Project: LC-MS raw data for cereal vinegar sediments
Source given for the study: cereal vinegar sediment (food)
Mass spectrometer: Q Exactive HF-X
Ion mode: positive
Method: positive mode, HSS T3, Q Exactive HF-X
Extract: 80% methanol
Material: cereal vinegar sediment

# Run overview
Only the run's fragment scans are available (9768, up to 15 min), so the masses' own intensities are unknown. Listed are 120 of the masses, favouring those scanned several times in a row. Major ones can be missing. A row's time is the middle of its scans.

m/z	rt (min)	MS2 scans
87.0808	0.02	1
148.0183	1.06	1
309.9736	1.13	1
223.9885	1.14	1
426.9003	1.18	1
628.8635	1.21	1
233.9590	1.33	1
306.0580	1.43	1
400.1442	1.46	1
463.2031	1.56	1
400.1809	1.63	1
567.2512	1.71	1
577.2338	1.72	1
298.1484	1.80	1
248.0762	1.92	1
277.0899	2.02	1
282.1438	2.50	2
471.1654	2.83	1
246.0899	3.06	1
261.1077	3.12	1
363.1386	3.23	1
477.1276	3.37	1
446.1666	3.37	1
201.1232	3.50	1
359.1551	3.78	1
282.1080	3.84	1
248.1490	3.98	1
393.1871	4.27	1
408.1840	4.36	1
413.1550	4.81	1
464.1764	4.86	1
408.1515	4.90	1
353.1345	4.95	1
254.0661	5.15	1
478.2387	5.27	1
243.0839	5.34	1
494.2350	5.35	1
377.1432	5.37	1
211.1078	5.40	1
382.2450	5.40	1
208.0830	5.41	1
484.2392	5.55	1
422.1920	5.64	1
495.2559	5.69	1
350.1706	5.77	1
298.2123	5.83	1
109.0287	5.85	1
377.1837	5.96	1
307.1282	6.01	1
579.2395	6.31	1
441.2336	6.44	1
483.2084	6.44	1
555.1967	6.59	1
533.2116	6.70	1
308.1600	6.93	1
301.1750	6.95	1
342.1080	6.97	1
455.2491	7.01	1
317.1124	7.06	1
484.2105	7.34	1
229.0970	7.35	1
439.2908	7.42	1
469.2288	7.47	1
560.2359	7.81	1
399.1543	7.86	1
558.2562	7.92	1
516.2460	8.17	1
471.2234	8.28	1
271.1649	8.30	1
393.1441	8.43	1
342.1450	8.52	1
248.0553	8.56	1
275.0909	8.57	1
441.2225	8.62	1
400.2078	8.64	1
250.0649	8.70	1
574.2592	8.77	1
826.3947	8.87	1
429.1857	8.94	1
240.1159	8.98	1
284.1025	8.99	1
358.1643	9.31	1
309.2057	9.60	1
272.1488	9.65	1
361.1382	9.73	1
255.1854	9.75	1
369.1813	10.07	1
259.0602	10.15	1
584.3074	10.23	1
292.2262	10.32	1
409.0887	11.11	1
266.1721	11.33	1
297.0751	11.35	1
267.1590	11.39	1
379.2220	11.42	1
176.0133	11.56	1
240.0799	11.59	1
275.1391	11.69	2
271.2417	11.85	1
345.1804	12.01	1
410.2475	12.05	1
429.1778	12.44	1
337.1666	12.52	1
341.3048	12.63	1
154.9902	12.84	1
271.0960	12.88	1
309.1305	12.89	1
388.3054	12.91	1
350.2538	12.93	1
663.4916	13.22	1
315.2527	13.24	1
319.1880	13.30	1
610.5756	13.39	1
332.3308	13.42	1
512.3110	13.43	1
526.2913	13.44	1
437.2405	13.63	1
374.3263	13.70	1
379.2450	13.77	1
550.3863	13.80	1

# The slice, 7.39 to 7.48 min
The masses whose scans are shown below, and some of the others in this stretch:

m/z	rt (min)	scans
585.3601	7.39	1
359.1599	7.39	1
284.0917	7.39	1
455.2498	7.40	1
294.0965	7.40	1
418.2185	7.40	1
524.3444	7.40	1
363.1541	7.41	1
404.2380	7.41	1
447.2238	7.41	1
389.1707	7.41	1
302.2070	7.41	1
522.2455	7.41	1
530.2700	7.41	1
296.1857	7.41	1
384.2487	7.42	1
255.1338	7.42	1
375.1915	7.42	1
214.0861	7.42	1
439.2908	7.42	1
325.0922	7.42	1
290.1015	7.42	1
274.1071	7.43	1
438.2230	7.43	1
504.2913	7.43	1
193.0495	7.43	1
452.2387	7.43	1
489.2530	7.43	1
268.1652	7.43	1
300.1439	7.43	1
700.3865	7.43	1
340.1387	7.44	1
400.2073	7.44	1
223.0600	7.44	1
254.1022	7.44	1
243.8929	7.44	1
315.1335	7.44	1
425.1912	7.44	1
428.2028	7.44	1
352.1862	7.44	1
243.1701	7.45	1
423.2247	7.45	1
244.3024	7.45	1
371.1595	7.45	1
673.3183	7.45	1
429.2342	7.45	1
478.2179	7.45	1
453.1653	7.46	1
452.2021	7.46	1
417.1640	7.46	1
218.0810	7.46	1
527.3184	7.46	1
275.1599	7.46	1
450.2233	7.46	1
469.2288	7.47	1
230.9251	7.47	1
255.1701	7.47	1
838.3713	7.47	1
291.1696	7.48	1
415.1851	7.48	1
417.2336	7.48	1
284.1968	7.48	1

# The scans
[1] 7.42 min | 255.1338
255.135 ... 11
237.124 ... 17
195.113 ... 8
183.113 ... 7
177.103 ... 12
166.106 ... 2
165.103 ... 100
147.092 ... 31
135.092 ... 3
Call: C12H19N2O4+; most likely C12H18N2O4 as [M+H]+. No structure assigned.
Fragment ions:
147.092 = C9H11N2+
165.103 = C9H13N2O+ loss of C3H6O3
177.103 = C10H13N2O+ loss of C2H6O3
183.113 = C9H15N2O2+ loss of C3H4O2
195.113 = C10H15N2O2+ loss of C2H4O2
237.124 = C12H17N2O3+ loss of H2O
255.135 = C12H19N2O4+ (precursor)

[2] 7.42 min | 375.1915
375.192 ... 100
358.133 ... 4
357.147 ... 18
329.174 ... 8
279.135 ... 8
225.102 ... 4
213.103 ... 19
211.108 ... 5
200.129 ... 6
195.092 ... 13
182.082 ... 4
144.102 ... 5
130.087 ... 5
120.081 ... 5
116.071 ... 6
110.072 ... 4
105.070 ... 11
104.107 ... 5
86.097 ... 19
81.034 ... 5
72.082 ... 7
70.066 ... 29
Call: Low-mass fragments fit 130.087 C6H12NO2+, 120.081 C8H10N+, 116.071 C5H10NO2+, 110.072 C5H8N3+, 105.070 C8H9+, 104.107 C5H14NO+, 86.097 C5H12N+, 81.034 C5H5O+, 72.082 C4H10N+, 70.066 C4H8N+. Often a marker: 120.081 (phenylalanine immonium), 104.107 (choline), 86.097 (leucine or isoleucine immonium); isomers are possible. Formula candidates: C20H27N2O5+, score 0.46.

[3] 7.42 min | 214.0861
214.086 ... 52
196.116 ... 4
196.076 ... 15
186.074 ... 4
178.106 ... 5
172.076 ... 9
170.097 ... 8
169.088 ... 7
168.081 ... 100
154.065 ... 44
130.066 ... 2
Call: Composition C13H12NO2+; not identified further.
Fragment ions:
154.065 = C11H8N+ loss of C2H4O2
168.081 = C12H10N+ loss of CH2O2
170.097 = C12H12N+ loss of CO2
172.076 = C11H10NO+ loss of C2H2O
196.076 = C13H10NO+ loss of H2O
214.086 = C13H12NO2+ (precursor)

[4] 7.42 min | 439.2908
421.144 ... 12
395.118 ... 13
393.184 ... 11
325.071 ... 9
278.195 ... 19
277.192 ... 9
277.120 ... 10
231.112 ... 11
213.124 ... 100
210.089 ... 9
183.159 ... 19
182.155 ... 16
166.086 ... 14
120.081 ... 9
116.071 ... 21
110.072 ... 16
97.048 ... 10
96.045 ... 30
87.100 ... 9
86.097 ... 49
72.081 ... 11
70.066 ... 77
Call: Best ion formula, uncertain: C22H39N4O5+.
Ranked candidates for C22H38N4O5 [M+H]+:
CCC(C)C(N)C(=O)NC(CC(C)C)C(=O)N1CCCC1C(=O)N1CCCC1C(=O)O (0.13)
CCC(C)C(N)C(=O)NC(C(=O)N1CCCC1C(=O)N1CCCC1C(=O)O)C(C)CC (in silico) (0.04)
CCC(C)C(NC(=O)C(N)CC(C)C)C(=O)N1CCCC1C(=O)N1CCCC1C(=O)O (in silico) (0.03)
something else (0.80)
Fragment ions:
70.066 = C4H8N+
72.081 = C4H10N+
86.097 = C5H12N+
96.045 = C5H6NO+
110.072 = C5H8N3+
116.071 = C5H10NO2+
120.081 = C8H10N+
166.086 = C7H10N4O+•
182.155 = C11H20NO+
210.089 = C9H12N3O3+
213.124 = C10H17N2O3+
277.192 = C16H25N2O2+

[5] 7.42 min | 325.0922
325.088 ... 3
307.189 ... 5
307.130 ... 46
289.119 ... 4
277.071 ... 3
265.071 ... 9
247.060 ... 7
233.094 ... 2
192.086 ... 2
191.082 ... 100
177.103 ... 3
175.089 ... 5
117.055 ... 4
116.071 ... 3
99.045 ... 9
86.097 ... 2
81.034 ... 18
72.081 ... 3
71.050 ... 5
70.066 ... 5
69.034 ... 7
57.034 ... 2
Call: Low-mass fragments fit 99.045 C5H7O2+, 81.034 C5H5O+.

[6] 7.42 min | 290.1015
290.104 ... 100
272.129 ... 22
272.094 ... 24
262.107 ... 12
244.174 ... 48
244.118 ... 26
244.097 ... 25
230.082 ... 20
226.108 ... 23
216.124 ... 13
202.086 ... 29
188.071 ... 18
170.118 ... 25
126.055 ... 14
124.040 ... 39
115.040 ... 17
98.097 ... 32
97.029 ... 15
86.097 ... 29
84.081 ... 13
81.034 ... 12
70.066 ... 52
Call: Best ion formula, uncertain: C15H16NO5+. This scan alone may not settle the call.
Fragment ions:
70.066 = C4H8N+
81.034 = C5H5O+
84.081 = C5H10N+
97.029 = C5H5O2+
115.040 = C5H7O3+
124.040 = C6H6NO2+
126.055 = C6H8NO2+
188.071 = C11H10NO2+
230.082 = C13H12NO3+ loss of C2H4O2
244.097 = C14H14NO3+ loss of CH2O2
272.094 = C15H14NO4+ loss of H2O
290.104 = C15H16NO5+ (precursor)

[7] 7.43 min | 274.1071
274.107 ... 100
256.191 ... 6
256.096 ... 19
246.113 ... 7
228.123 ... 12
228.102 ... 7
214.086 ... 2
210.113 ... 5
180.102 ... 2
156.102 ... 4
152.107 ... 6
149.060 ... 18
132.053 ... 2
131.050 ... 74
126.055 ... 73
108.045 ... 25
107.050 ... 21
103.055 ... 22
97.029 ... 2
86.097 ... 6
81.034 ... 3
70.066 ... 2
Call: Composition C15H16NO4+; not identified further.
Fragment ions:
103.055 = C8H7+
107.050 = C7H7O+
108.045 = C6H6NO+
126.055 = C6H8NO2+
131.050 = C9H7O+
149.060 = C9H9O2+
246.113 = C14H16NO3+ loss of CO
274.107 = C15H16NO4+ (precursor)

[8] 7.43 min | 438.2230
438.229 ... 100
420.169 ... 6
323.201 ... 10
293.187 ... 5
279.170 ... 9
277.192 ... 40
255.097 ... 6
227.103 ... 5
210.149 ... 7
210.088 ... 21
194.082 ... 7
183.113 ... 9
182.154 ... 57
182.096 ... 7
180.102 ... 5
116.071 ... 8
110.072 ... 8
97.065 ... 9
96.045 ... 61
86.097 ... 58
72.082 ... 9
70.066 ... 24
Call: Formula candidates: C21H32N3O7+, score 0.53. The first would be C21H31N3O7 as [M+H]+. If C21H32N3O7+: assigned product ions: 293.187 C16H25N2O3+, 277.192 C16H25N2O2+, 210.149 C12H20NO2+, 210.088 C9H12N3O3+, 194.082 C10H12NO3+, 183.113 C9H15N2O2+, 182.154 C11H20NO+, 180.102 C10H14NO2+, 116.071 C5H10NO2+, 110.072 C5H8N3+, 97.065 C6H9O+, 96.045 C5H6NO+, 86.097 C5H12N+, 72.082 C4H10N+, 70.066 C4H8N+.

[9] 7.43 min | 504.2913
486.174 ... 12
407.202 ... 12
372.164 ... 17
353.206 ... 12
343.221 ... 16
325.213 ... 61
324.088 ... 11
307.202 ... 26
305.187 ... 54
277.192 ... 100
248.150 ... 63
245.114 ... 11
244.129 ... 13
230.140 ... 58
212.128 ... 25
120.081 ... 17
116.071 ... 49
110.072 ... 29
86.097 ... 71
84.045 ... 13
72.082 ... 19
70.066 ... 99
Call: C23H42N3O9+; most likely C23H41N3O9 as [M+H]+. No structure assigned.
Fragment ions:
70.066 = C4H8N+
72.082 = C4H10N+
84.045 = C4H6NO+
86.097 = C5H12N+
110.072 = C5H8N3+
116.071 = C5H10NO2+
120.081 = C8H10N+
212.128 = C11H18NO3+
230.140 = C11H20NO4+
245.114 = C10H17N2O5+
248.150 = C11H22NO5+
277.192 = C16H25N2O2+
307.202 = C17H27N2O3+
325.213 = C17H29N2O4+

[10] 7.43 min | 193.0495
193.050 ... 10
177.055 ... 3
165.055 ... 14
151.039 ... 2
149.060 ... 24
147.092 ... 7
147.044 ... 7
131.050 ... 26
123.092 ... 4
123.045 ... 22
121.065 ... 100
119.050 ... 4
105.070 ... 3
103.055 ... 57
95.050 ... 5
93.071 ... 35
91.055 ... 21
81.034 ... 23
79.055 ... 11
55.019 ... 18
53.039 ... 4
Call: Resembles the [M+H-H2O]+ spectrum of Genipin (COC(=O)C1=COC(O)C2C(CO)=CCC12, m/z 209.0808); the precursor differs by -CH4. That gives C10H9O4+. Treat the relationship as a lead only.
Fragment ions:
53.039 = C4H5+
55.019 = C3H3O+
79.055 = C6H7+
81.034 = C5H5O+
91.055 = C7H7+
93.071 = C7H9+ loss of C3O4
95.050 = C6H7O+ loss of C4H2O3
103.055 = C8H7+ loss of C2H2O4
105.070 = C8H9+ loss of C2O4
119.050 = C8H7O+ loss of C2H2O3
121.065 = C8H9O+ loss of C2O3
131.050 = C9H7O+ loss of CH2O3
147.044 = C9H7O2+ loss of CH2O2
149.060 = C9H9O2+ loss of CO2
151.039 = C8H7O3+ loss of C2H2O
165.055 = C9H9O3+ loss of CO
193.050 = C10H9O4+ (precursor)

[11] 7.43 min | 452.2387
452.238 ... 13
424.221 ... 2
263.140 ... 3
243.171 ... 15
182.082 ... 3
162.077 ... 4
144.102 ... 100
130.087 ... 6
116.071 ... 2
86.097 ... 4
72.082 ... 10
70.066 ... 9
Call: C22H34N3O7+; most likely C22H33N3O7 as [M+H]+. No structure assigned. Class: Carboxylic acids and derivatives.
Fragment ions:
70.066 = C4H8N+
72.082 = C4H10N+
130.087 = C6H12NO2+
144.102 = C7H14NO2+
243.171 = C12H23N2O3+
452.238 = C22H34N3O7+ (precursor)

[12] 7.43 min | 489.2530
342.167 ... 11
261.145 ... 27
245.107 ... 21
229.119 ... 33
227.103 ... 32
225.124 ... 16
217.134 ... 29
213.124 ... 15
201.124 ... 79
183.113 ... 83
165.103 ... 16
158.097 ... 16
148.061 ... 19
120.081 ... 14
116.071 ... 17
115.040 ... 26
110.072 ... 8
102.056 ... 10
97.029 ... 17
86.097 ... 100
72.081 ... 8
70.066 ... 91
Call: Best ion formula, uncertain: C21H37N4O9+.
Fragment ions:
70.066 = C4H8N+
72.081 = C4H10N+
86.097 = C5H12N+
97.029 = C5H5O2+
102.056 = C4H8NO2+
110.072 = C5H8N3+
115.040 = C5H7O3+
116.071 = C5H10NO2+
120.081 = C8H10N+
148.061 = C5H10NO4+
158.097 = C11H12N+
165.103 = C9H13N2O+
183.113 = C9H15N2O2+
201.124 = C9H17N2O3+
213.124 = C10H17N2O3+
217.134 = C13H17N2O+
225.124 = C11H17N2O3+
227.103 = C10H15N2O4+
229.119 = C10H17N2O4+
261.145 = C11H21N2O5+
342.167 = C15H24N3O6+

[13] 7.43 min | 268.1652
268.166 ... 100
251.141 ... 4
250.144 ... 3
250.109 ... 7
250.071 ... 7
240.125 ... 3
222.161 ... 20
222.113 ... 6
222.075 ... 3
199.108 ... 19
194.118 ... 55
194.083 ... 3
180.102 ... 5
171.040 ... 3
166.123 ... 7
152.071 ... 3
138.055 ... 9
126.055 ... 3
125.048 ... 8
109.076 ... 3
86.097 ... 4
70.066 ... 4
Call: Composition C13H22N3O3+; not identified further.
Fragment ions:
70.066 = C4H8N+
86.097 = C5H12N+
109.076 = C6H9N2+
125.048 = C6H7NO2+•
126.055 = C6H8NO2+
138.055 = C7H8NO2+
152.071 = C8H10NO2+
166.123 = C10H16NO+
180.102 = C10H14NO2+ loss of C3H8N2O
194.118 = C11H16NO2+ loss of C2H6N2O
199.108 = C9H15N2O3+ loss of C4H7N
222.113 = C12H16NO3+ loss of CH6N2
222.161 = C12H20N3O+ loss of CH2O2
251.141 = C13H19N2O3+ loss of NH3
268.166 = C13H22N3O3+ (precursor)

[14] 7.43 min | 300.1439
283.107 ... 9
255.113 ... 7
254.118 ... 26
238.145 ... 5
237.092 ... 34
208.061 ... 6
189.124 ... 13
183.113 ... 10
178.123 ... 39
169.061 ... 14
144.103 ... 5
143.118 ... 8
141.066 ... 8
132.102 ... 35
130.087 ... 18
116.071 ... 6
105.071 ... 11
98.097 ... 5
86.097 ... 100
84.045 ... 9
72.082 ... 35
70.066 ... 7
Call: Best ion formula, uncertain: C14H22NO6+.
Fragment ions:
70.066 = C4H8N+
72.082 = C4H10N+
84.045 = C4H6NO+
86.097 = C5H12N+
98.097 = C6H12N+
105.071 = C8H9+
116.071 = C5H10NO2+
130.087 = C6H12NO2+
132.102 = C6H14NO2+
144.103 = C7H14NO2+
178.123 = C11H16NO+
238.145 = C13H20NO3+ loss of CH2O3

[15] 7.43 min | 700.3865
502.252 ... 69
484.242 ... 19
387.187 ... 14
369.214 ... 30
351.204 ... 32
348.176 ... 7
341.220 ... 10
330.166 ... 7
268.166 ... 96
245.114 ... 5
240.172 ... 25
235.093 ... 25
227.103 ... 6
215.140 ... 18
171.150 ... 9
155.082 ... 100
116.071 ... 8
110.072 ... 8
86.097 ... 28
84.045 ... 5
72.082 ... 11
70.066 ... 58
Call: Low-mass fragments fit 171.150 C9H19N2O+, 155.082 C7H11N2O2+, 116.071 C5H10NO2+, 110.072 C5H8N3+, 86.097 C5H12N+, 84.045 C4H6NO+, 72.082 C4H10N+, 70.066 C4H8N+. Often a marker: 86.097 (leucine or isoleucine immonium), 70.066 (proline immonium); isomers are possible. Formula candidates: C40H51FN5O5+, score 0.44.

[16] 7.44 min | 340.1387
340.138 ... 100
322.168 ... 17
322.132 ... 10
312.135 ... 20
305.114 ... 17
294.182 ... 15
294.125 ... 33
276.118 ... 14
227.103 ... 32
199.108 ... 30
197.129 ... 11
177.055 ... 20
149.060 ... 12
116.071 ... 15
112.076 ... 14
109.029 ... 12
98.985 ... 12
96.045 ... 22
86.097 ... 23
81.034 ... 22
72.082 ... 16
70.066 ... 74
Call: Low-mass fragments fit 116.071 C5H10NO2+, 112.076 C6H10NO+, 109.029 C6H5O2+, 96.045 C5H6NO+, 86.097 C5H12N+, 81.034 C5H5O+, 72.082 C4H10N+. Often a marker: 86.097 (leucine or isoleucine immonium); isomers are possible.

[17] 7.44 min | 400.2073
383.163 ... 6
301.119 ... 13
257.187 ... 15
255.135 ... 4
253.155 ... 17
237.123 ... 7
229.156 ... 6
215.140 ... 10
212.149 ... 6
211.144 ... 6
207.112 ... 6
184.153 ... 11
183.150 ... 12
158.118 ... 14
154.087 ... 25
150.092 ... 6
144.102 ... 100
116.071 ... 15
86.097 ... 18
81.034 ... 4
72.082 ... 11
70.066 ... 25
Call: Formula candidates: C18H30N3O7+, score 0.57. The first would be C18H29N3O7 as [M+H]+. If C18H30N3O7+: assigned product ions: 301.119 C16H17N2O4+, 257.187 C13H25N2O3+, 253.155 C13H21N2O3+, 229.156 C11H21N2O3+, 215.140 C10H19N2O3+, 211.144 C11H19N2O2+, 183.150 C10H19N2O+, 158.118 C8H16NO2+, 154.087 C8H12NO2+, 150.092 C9H12NO+, 144.102 C7H14NO2+, 116.071 C5H10NO2+, 86.097 C5H12N+, 72.082 C4H10N+, 70.066 C4H8N+.

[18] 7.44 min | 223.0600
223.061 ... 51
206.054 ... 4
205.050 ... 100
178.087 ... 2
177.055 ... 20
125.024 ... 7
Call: C11H11O5+; most likely C11H10O5 as [M+H]+. No structure assigned.
Fragment ions:
125.024 = C6H5O3+ loss of C5H6O2
177.055 = C10H9O3+ loss of CH2O2
205.050 = C11H9O4+ loss of H2O
223.061 = C11H11O5+ (precursor)

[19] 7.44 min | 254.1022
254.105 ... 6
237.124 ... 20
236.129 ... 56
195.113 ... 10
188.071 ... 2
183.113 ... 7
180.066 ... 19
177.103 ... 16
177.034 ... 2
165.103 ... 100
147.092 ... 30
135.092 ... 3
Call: Best ion formula, uncertain: C12H16NO5+. This ion alone may not settle the call. Some main peaks are unassigned, so the spectrum may be mixed.

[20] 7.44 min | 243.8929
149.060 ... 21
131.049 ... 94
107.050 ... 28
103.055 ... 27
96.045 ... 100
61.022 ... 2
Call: Not annotated.

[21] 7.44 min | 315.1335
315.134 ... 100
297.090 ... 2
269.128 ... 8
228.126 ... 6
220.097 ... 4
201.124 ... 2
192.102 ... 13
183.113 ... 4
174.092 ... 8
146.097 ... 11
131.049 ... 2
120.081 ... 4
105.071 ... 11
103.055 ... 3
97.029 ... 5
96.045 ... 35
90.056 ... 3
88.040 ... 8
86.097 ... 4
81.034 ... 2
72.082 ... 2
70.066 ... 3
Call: Best ion formula, uncertain: C17H19N2O4+.
Fragment ions:
70.066 = C4H8N+
72.082 = C4H10N+
81.034 = C5H5O+
86.097 = C5H12N+
88.040 = C3H6NO2+
90.056 = C3H8NO2+
96.045 = C5H6NO+
97.029 = C5H5O2+
103.055 = C8H7+
105.071 = C8H9+
120.081 = C8H10N+
131.049 = C9H7O+
146.097 = C10H12N+
174.092 = C11H12NO+
183.113 = C9H15N2O2+
192.102 = C11H14NO2+
220.097 = C12H14NO3+ loss of C5H5NO
228.126 = C14H16N2O+•
315.134 = C17H19N2O4+ (precursor)

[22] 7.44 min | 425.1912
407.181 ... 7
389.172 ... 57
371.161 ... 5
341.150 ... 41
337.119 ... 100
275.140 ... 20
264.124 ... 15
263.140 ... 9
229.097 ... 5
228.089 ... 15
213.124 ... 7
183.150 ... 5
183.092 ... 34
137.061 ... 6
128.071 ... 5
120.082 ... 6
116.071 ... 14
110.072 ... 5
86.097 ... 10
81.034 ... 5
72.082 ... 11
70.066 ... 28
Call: C20H29N2O8+; most likely C20H28N2O8 as [M+H]+. No structure assigned. Class: Carboxylic acids and derivatives.
Ranked candidates for C20H28N2O8 [M+H]+:
O=C(CNC(Cc1ccccc1)C(=O)N1CCCC1C(=O)O)C(O)C(O)C(O)CO (in silico) (0.10)
O=C(O)C1CCCN1C(=O)C(Cc1ccccc1)NCC1(O)OC(CO)C(O)C1O (in silico) (0.03)
something else (0.87)
Fragment ions:
70.066 = C4H8N+
72.082 = C4H10N+
81.034 = C5H5O+
86.097 = C5H12N+
116.071 = C5H10NO2+
120.082 = C8H10N+
128.071 = C6H10NO2+
137.061 = C8H9O2+
183.092 = C12H11N2+
183.150 = C10H19N2O+
213.124 = C10H17N2O3+
229.097 = C13H13N2O2+
263.140 = C14H19N2O3+
264.124 = C14H18NO4+
275.140 = C15H19N2O3+
337.119 = C19H17N2O4+
341.150 = C19H21N2O4+
371.161 = C20H23N2O5+ loss of 3 H2O
389.172 = C20H25N2O6+ loss of 2 H2O

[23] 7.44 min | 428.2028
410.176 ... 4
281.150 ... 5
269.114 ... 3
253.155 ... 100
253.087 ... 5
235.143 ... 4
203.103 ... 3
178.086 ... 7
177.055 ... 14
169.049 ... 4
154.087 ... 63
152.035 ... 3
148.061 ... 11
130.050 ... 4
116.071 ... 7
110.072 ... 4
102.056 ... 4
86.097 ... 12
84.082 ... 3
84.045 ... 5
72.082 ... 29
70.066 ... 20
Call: Low-mass fragments fit 154.087 C8H12NO2+, 148.061 C5H10NO4+, 116.071 C5H10NO2+, 86.097 C5H12N+, 72.082 C4H10N+. Formula candidates: C19H30N3O8+, score 0.18.

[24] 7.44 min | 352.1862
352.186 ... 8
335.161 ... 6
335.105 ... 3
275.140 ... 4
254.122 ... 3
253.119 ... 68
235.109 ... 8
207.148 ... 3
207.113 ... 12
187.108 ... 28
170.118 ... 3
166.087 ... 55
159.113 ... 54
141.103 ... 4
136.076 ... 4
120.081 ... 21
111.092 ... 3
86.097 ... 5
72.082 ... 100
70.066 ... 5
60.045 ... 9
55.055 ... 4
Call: [M+H]+ of C17H25N3O5; probably Val-Ser-Phe, CC(C)C(N)C(=O)NC(CO)C(=O)NC(Cc1ccccc1)C(=O)O or a near isomer.
Fragment ions:
55.055 = C4H7+
60.045 = C2H6NO+
70.066 = C4H8N+
72.082 = C4H10N+
86.097 = C5H12N+
120.081 = C8H10N+
136.076 = C8H10NO+
159.113 = C7H15N2O2+
166.087 = C9H12NO2+
187.108 = C8H15N2O3+
207.113 = C11H15N2O2+
235.109 = C12H15N2O3+
253.119 = C12H17N2O4+ loss of C5H9NO
335.161 = C17H23N2O5+ loss of NH3
352.186 = C17H26N3O5+ (precursor)

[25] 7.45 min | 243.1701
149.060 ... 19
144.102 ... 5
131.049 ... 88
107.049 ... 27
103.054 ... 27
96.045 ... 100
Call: Best ion formula, uncertain: C12H23N2O3+. This scan alone may not settle the call.
Fragment ions:
96.045 = C5H6NO+
103.054 = C8H7+
107.049 = C7H7O+
131.049 = C9H7O+
144.102 = C7H14NO2+ loss of C5H9NO

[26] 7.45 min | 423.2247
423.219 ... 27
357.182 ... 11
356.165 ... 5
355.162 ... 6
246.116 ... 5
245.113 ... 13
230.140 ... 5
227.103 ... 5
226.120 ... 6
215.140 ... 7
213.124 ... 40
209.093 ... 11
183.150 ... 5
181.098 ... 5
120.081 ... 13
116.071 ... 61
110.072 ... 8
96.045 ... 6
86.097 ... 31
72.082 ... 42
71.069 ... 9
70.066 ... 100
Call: Low-mass fragments fit 120.081 C8H10N+, 116.071 C5H10NO2+, 110.072 C5H8N3+, 96.045 C5H6NO+, 86.097 C5H12N+, 72.082 C4H10N+, 70.066 C4H8N+. Often a marker: 86.097 (leucine or isoleucine immonium), 70.066 (proline immonium); isomers are possible.

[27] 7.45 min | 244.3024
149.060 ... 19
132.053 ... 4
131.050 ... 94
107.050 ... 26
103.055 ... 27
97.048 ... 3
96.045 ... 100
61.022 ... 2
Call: Not annotated.

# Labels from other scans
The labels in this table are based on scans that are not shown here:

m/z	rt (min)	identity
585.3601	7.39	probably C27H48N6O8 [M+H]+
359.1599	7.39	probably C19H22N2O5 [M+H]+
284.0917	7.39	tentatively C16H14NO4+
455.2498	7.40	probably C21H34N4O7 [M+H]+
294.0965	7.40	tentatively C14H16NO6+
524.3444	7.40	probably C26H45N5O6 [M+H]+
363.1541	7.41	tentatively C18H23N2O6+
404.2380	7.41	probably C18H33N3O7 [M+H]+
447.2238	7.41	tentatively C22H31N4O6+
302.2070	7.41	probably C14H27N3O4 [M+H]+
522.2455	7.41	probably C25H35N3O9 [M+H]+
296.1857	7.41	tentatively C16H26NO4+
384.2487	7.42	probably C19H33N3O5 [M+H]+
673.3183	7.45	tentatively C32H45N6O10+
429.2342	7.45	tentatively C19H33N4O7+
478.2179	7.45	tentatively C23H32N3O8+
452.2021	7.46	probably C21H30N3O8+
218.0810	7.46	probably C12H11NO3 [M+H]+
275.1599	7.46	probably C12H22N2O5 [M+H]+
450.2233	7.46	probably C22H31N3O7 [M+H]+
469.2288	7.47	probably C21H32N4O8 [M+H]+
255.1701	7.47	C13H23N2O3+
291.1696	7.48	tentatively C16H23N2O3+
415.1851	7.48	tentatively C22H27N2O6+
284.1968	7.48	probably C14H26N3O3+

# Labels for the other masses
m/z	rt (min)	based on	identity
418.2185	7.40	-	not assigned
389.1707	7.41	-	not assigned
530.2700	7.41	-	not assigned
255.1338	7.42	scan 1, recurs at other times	probably C12H18N2O4 [M+H]+ (perhaps background, or a peak's tail)
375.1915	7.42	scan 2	not assigned
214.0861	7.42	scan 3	C13H12NO2+
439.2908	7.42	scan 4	tentatively C22H39N4O5+
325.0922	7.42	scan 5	not assigned
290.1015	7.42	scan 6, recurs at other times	tentatively C15H16NO5+ (perhaps background, or a peak's tail)
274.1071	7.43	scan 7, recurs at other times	C15H16NO4+ (perhaps background, or a peak's tail)
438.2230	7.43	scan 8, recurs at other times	not assigned (perhaps background, or a peak's tail)
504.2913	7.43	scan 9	probably C23H41N3O9 [M+H]+
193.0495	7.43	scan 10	C10H9O4+
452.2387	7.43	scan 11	probably C22H33N3O7 [M+H]+
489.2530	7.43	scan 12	tentatively C21H37N4O9+
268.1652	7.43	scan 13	C13H22N3O3+
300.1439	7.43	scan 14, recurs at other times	tentatively C14H22NO6+ (perhaps background, or a peak's tail)
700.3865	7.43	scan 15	not assigned
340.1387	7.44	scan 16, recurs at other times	not assigned (perhaps background, or a peak's tail)
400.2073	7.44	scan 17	not assigned
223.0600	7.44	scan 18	probably C11H10O5 [M+H]+
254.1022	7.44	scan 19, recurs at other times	tentatively C12H16NO5+ (the spectrum may be mixed) (perhaps background, or a peak's tail)
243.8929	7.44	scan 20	not assigned
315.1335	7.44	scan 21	tentatively C17H19N2O4+
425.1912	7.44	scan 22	probably C20H28N2O8 [M+H]+
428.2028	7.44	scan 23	not assigned
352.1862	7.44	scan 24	likely Val-Ser-Phe or an isomer, C17H25N3O5 [M+H]+
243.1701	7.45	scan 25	tentatively C12H23N2O3+
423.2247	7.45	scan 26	not assigned
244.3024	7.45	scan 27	not assigned
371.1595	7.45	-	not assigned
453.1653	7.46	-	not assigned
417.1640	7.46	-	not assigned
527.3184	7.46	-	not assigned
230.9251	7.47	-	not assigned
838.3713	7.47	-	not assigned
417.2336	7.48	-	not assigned